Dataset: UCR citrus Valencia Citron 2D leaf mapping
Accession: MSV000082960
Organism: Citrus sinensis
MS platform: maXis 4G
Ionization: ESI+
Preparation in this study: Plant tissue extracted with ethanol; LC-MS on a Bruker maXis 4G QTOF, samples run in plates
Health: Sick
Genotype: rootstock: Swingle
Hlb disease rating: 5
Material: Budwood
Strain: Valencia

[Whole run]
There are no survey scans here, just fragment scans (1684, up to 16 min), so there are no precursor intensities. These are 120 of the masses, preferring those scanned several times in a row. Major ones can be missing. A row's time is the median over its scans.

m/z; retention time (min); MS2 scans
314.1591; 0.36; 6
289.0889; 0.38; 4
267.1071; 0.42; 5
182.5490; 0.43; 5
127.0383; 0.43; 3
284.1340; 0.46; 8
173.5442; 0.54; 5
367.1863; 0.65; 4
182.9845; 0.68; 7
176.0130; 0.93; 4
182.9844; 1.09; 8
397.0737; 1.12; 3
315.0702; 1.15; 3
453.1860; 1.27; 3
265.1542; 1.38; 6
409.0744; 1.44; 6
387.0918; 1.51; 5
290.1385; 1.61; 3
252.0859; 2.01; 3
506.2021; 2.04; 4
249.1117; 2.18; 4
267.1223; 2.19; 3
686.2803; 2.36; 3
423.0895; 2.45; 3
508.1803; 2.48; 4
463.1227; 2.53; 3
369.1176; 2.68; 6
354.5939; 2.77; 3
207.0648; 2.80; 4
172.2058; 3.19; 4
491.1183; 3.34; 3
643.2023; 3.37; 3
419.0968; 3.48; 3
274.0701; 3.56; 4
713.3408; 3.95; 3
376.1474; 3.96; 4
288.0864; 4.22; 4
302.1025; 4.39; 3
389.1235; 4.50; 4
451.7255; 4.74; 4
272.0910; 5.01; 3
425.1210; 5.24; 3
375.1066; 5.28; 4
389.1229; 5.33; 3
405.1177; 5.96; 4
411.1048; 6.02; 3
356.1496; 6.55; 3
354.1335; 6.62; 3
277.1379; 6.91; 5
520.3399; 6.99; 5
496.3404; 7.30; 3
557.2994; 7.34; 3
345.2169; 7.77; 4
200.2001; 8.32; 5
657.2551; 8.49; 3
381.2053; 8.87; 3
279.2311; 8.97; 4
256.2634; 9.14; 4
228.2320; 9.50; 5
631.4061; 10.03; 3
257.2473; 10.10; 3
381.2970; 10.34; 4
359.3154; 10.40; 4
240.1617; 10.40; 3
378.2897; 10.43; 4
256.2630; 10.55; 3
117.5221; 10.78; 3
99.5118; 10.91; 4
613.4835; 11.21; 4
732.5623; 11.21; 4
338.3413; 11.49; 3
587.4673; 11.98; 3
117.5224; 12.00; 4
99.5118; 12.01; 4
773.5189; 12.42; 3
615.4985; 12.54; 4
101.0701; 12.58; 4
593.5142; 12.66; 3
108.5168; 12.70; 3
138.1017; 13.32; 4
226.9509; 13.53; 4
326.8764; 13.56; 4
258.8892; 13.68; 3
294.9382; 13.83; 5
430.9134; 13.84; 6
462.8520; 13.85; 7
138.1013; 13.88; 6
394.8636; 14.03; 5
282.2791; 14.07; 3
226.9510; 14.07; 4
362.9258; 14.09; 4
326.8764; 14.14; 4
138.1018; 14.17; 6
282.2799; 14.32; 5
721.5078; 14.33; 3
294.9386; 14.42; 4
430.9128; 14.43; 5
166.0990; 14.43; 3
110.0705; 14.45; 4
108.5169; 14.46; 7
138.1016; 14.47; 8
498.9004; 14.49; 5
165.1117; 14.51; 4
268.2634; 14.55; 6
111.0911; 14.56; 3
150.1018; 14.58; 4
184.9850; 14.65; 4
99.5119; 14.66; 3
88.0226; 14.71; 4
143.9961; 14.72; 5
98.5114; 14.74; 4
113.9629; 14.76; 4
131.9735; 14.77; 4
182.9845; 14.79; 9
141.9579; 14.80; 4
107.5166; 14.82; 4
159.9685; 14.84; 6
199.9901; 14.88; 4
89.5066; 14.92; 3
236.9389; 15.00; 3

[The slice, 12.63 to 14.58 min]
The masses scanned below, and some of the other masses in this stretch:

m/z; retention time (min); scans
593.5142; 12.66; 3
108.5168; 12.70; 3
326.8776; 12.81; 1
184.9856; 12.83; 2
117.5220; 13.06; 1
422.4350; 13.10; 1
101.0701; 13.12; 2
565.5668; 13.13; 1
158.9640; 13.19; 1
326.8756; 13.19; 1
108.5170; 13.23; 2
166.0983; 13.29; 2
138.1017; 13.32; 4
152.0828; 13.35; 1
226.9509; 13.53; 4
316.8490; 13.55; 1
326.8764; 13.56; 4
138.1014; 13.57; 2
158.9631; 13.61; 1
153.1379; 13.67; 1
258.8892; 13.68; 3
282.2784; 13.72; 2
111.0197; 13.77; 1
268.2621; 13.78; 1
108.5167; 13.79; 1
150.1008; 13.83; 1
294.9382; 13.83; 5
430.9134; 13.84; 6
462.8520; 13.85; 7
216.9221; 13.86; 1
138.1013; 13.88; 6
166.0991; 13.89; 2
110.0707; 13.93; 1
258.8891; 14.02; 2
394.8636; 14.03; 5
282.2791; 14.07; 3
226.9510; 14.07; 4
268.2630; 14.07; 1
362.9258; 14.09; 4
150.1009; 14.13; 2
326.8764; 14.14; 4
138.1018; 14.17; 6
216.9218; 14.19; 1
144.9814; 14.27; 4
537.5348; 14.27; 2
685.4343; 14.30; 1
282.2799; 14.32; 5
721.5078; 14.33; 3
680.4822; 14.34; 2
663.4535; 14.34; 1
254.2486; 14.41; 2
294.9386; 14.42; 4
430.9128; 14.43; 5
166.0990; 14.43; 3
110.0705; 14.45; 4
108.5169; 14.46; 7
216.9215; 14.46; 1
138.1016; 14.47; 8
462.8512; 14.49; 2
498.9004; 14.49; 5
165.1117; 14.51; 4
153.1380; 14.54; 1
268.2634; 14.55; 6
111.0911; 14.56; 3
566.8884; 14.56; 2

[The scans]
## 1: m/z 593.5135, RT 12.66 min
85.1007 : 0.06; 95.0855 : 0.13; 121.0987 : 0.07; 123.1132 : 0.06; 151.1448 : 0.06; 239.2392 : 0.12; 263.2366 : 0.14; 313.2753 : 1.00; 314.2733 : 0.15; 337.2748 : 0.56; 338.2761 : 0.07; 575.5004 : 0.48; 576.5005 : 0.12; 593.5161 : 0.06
C37H69O5+; most likely C37H68O5 as [M+H]+. No structure assigned. Class: Glycerolipids.
Assigned peaks: 85.1007: C6H13+; 95.0855: C7H11+; 263.2366: C18H31O+; 313.2753: C19H37O3+; 337.2748: C21H37O3+; 575.5004: C37H67O4+; 593.5161: C37H69O5+ precursor

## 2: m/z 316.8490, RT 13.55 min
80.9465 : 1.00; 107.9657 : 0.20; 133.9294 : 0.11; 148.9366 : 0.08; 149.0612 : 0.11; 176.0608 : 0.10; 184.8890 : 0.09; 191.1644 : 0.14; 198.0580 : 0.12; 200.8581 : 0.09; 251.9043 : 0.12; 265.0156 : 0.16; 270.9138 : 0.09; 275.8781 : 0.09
Likely inorganic or metal-containing ion. A better scan would help confirm this.

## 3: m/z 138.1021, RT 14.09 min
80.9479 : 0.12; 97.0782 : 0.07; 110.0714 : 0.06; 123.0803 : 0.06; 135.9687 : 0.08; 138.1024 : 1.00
Tentative composition C7H12N3+.

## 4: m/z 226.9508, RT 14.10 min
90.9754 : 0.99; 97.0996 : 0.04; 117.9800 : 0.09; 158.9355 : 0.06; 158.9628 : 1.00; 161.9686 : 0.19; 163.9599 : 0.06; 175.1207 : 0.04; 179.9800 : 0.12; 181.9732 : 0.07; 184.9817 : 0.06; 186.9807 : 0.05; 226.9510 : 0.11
Likely salt cluster ion.

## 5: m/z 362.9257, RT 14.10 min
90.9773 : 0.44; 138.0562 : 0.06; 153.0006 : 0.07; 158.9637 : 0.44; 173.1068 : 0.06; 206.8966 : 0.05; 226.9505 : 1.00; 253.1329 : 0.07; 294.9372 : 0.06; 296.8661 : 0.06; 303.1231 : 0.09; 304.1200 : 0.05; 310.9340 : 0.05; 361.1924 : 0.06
Likely salt cluster ion.

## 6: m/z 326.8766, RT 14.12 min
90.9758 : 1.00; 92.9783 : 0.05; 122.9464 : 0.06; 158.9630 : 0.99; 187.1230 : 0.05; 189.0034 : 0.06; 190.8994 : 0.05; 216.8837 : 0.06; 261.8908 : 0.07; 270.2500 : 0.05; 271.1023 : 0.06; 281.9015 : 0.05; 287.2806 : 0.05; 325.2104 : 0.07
Likely inorganic or metal-containing ion.

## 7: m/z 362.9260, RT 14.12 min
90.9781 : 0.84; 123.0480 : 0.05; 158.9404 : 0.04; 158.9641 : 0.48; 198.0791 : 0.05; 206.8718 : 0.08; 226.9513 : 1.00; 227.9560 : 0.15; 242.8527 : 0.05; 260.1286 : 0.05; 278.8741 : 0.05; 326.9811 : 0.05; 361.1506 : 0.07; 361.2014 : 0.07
Likely salt cluster ion.

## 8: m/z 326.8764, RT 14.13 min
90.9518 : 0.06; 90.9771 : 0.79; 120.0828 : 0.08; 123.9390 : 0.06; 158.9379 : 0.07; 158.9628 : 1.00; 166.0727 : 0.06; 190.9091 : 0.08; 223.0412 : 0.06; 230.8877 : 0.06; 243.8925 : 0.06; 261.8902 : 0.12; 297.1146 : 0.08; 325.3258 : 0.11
Likely inorganic or metal-containing ion. A better scan would help confirm this.

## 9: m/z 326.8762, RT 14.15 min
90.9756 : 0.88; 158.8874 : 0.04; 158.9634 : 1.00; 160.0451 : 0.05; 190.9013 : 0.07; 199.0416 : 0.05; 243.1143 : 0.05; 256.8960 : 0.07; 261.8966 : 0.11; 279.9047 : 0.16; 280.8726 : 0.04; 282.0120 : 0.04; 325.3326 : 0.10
Likely inorganic or metal-containing ion.

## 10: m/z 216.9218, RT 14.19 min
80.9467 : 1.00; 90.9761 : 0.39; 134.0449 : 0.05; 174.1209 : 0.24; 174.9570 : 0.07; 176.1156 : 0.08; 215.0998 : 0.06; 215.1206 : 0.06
Probably not a sample metabolite as such: salt cluster ion, C2H2O4ClNa4+. A better scan would help confirm this.

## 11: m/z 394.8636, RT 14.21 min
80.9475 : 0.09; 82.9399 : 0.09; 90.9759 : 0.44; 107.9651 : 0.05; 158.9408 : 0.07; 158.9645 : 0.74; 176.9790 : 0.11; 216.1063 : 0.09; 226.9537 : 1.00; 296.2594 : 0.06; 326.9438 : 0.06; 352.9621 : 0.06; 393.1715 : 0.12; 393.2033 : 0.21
Likely inorganic or metal-containing ion.

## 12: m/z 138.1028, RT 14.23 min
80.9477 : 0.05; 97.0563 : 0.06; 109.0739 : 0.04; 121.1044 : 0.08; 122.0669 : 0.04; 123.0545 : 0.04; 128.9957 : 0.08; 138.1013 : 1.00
Tentative composition C7H12N3+. A better scan would help confirm this.

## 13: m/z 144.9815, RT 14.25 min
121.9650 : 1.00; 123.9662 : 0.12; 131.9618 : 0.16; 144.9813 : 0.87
Likely inorganic or metal-containing ion.

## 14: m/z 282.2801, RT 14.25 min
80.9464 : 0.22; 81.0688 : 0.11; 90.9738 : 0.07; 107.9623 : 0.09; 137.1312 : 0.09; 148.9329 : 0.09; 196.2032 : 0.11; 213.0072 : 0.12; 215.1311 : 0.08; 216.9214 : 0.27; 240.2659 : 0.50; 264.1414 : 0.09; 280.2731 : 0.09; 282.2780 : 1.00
The ion is C18H36NO+. A better scan would help confirm this.

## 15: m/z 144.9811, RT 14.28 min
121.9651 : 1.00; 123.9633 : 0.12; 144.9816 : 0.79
Tentative composition C2H7ClO3P+. Some main peaks are unassigned, so the spectrum may be mixed.

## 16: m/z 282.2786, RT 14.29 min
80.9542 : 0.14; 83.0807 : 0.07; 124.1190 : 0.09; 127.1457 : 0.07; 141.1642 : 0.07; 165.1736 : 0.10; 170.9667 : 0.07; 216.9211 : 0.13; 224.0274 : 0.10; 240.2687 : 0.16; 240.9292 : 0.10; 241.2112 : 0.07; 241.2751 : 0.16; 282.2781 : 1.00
C18H36NO+; most likely C18H35NO as [M+H]+. No structure assigned.

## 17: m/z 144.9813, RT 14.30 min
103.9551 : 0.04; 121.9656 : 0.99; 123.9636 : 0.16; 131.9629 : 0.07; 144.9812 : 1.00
Likely inorganic or metal-containing ion.

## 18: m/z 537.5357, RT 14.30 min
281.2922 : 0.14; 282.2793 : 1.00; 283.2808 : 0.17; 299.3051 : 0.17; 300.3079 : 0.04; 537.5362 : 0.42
[M+H]+ of C34H68N2O2; a weak lead is N-[2-(hexadecanoylamino)ethyl]hexadecanamide, CCCCCCCCCCCCCCCC(=O)NCCNC(=O)CCCCCCCCCCCCCCC or something close to it. Class: Fatty Acyls.
Assigned peaks: 281.2922: C18H37N2+; 282.2793: C18H36NO+; 299.3051: C18H39N2O+; 537.5362: C34H69N2O2+ precursor

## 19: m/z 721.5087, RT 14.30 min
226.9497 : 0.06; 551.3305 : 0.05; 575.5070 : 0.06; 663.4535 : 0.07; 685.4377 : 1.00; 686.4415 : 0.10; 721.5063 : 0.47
Tentative composition C44H70N2O4P+. Another ion of the same compound would help confirm this. Some main peaks are unassigned, so the spectrum may be mixed.

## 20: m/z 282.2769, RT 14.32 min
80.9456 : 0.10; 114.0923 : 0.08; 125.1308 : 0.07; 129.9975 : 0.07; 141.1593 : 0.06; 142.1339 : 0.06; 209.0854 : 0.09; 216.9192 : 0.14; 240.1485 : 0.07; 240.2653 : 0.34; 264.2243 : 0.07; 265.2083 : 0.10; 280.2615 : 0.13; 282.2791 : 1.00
The ion is C18H36NO+. A better scan would help confirm this.

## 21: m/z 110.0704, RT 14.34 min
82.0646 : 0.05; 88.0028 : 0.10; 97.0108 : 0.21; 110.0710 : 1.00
C5H8N3+; most likely C5H7N3 as [M+H]+. No structure assigned.

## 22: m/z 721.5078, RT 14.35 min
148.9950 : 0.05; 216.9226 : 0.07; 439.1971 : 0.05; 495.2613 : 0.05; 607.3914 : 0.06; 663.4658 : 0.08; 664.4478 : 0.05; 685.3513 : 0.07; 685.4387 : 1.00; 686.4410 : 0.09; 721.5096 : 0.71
Tentative composition C44H70N2O4P+. Another ion of the same compound would help confirm this. Some main peaks are unassigned, so the spectrum may be mixed.

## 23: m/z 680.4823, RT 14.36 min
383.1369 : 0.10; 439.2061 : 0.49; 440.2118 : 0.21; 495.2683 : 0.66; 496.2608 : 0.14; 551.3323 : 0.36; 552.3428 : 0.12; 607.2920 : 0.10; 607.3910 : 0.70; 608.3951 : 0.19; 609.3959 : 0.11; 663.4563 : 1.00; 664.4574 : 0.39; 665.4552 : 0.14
Likely Tris(2,4-di-tert-butylphenyl)phosphate, CC(C)(C)c1ccc(OP(=O)(Oc2ccc(C(C)(C)C)cc2C(C)(C)C)Oc2ccc(C(C)(C)C)cc2C(C)(C)C)c(C(C)(C)C)c1 (C42H63O4P, [M+NH4]+).
Assigned peaks: 383.1369: C22H24O4P+; 439.2061: C26H32O4P+; 495.2683: C30H40O4P+; 496.2608: C29H39NO4P+; 551.3323: C34H48O4P+; 607.3910: C38H56O4P+; 663.4563: C42H64O4P+
Chance of each structure for C42H63O4P [M+NH4]+: Tris(2,4-di-tert-butylphenyl)phosphate, CC(C)(C)c1ccc(OP(=O)(Oc2ccc(C(C)(C)C)cc2C(C)(C)C)Oc2ccc(C(C)(C)C)cc2C(C)(C)C)c(C(C)(C)C)c1 (0.75); other (0.25)

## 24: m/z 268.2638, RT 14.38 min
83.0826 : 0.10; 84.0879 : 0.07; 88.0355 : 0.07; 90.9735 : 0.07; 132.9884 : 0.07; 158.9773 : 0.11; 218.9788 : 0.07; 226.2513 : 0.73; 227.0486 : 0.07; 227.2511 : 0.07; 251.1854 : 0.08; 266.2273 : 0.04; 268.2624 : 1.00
Tentative composition C17H34NO+.
Assigned peaks: 226.2513: C15H32N+; 268.2624: C17H34NO+ precursor
Chance of each structure for C17H35NO2 [M+H-H2O]+: 3-(tetradecylamino)propanoic acid, CCCCCCCCCCCCCCNCCC(=O)O (0.12); other (0.88)

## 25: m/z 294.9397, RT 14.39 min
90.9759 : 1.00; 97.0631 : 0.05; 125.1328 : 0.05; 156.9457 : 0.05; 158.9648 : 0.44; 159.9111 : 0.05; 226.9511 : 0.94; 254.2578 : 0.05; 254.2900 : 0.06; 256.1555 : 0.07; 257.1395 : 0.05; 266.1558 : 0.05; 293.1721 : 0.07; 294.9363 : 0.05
Likely salt cluster ion.

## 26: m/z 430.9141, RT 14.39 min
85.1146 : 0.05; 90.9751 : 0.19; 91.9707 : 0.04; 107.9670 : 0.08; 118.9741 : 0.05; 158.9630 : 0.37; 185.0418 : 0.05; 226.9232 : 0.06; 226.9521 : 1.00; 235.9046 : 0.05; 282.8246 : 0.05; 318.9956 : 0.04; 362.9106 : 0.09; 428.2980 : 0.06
Likely salt cluster ion.

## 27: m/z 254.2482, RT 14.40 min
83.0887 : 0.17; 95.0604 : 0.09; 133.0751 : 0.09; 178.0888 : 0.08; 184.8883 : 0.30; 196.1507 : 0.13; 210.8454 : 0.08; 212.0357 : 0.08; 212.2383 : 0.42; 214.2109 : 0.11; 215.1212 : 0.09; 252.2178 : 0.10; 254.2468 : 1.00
Tentative composition C16H32NO+. A better scan would help confirm this.

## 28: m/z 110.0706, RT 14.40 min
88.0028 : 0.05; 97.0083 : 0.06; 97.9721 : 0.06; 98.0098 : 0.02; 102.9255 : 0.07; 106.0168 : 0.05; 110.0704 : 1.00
Tentative composition C5H8N3+. A better scan would help confirm this.

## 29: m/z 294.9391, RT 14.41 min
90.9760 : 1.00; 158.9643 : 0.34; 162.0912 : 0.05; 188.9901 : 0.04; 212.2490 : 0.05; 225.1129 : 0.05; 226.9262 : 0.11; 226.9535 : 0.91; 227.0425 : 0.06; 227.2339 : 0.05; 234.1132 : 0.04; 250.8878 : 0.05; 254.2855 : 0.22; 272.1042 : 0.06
Likely salt cluster ion.

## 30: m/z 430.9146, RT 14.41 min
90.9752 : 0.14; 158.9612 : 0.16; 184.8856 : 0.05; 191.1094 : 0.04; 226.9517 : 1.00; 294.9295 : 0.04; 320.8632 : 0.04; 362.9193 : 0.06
Likely salt cluster ion.

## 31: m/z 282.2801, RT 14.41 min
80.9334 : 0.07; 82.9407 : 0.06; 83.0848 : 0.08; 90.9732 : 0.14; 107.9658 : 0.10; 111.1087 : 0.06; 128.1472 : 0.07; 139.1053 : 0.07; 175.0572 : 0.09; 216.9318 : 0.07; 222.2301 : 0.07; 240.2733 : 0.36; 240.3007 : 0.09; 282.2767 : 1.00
Tentative composition C18H36NO+. A better scan would help confirm this.

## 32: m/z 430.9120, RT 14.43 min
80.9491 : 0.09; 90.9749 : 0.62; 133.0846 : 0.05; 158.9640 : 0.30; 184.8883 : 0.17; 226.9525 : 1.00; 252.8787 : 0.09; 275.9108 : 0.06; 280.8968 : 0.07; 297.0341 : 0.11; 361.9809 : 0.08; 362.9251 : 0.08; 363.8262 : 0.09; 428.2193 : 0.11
Likely salt cluster ion. A better scan would help confirm this.

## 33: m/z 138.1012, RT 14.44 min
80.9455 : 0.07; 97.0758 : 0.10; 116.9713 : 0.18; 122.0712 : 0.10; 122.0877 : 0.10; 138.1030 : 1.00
Tentative composition C7H12N3+. A better scan would help confirm this.

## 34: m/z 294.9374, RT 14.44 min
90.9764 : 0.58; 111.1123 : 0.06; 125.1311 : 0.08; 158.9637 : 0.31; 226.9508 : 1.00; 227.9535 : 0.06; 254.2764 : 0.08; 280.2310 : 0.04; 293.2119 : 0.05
Likely salt cluster ion.

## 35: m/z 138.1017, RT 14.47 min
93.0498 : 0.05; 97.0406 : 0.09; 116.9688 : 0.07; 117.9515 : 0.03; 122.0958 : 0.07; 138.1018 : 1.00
Tentative composition C7H12N3+.

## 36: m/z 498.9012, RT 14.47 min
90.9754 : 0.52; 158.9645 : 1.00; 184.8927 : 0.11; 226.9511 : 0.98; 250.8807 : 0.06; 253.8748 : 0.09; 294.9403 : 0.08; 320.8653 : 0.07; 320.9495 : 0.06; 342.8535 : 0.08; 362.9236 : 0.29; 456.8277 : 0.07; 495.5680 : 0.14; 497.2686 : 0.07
Likely salt cluster ion.

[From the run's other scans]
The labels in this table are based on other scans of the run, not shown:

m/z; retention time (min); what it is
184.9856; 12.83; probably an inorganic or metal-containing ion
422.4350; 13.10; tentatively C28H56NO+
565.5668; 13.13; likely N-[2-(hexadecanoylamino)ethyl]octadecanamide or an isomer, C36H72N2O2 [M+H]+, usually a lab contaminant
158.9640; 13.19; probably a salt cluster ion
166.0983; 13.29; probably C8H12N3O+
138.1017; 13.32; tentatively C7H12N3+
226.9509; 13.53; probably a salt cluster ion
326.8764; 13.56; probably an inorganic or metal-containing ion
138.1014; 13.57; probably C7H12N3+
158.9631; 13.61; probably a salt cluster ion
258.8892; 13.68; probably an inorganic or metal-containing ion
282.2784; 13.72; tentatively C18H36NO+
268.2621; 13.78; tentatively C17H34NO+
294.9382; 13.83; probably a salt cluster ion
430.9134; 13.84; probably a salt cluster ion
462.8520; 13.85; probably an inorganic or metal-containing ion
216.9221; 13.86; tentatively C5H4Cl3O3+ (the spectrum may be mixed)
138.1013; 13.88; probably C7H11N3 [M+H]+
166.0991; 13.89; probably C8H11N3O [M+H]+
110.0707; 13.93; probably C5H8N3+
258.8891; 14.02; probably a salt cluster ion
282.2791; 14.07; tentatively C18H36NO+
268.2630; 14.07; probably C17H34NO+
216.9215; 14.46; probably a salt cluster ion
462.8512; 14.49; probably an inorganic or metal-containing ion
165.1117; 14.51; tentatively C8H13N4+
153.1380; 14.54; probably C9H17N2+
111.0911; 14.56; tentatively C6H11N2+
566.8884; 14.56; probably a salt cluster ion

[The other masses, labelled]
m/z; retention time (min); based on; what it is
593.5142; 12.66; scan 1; probably C37H68O5 [M+H]+
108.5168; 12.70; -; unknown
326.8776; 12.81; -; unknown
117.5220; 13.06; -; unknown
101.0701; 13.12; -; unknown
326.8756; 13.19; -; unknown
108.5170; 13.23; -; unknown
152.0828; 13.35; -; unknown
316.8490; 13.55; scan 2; probably an inorganic or metal-containing ion
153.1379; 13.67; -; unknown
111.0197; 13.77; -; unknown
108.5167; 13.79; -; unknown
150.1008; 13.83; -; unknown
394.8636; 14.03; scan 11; probably an inorganic or metal-containing ion
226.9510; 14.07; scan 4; probably a salt cluster ion
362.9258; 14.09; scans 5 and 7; probably a salt cluster ion
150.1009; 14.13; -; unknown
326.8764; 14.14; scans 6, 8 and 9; probably an inorganic or metal-containing ion
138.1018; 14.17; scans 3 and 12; tentatively C7H12N3+
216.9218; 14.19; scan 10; probably a salt cluster ion
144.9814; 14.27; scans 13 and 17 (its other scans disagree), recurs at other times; probably an inorganic or metal-containing ion (perhaps background, or a peak's tail)
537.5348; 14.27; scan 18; tentatively N-[2-(hexadecanoylamino)ethyl]hexadecanamide or an isomer, C34H68N2O2 [M+H]+, usually a lab contaminant
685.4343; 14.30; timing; probably [M+Na]+ of the molecule that gives 680.4822 (likely Tris(2,4-di-tert-butylphenyl)phosphate), usually a lab contaminant
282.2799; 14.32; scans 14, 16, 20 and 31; probably C18H35NO [M+H]+
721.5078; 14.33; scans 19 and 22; tentatively C44H70N2O4P+ (the spectrum may be mixed)
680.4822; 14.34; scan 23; likely Tris(2,4-di-tert-butylphenyl)phosphate, C42H63O4P [M+NH4]+, usually a lab contaminant
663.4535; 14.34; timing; probably [M+H]+ of the molecule that gives 680.4822 (likely Tris(2,4-di-tert-butylphenyl)phosphate), usually a lab contaminant
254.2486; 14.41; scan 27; tentatively C16H32NO+
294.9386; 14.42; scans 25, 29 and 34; probably a salt cluster ion
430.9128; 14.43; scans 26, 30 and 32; probably a salt cluster ion
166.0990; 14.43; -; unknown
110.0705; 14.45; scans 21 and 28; probably C5H7N3 [M+H]+
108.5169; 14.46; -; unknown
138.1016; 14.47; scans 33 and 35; tentatively C7H12N3+
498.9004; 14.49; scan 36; probably a salt cluster ion
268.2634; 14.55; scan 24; tentatively C17H34NO+

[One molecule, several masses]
- At 14.34 min, 3 masses probably come from one molecule, likely Tris(2,4-di-tert-butylphenyl)phosphate (C42H63O4P), usually a lab contaminant: 680.4822 [M+NH4]+, 663.4535 [M+H]+ and 685.4343 [M+Na]+.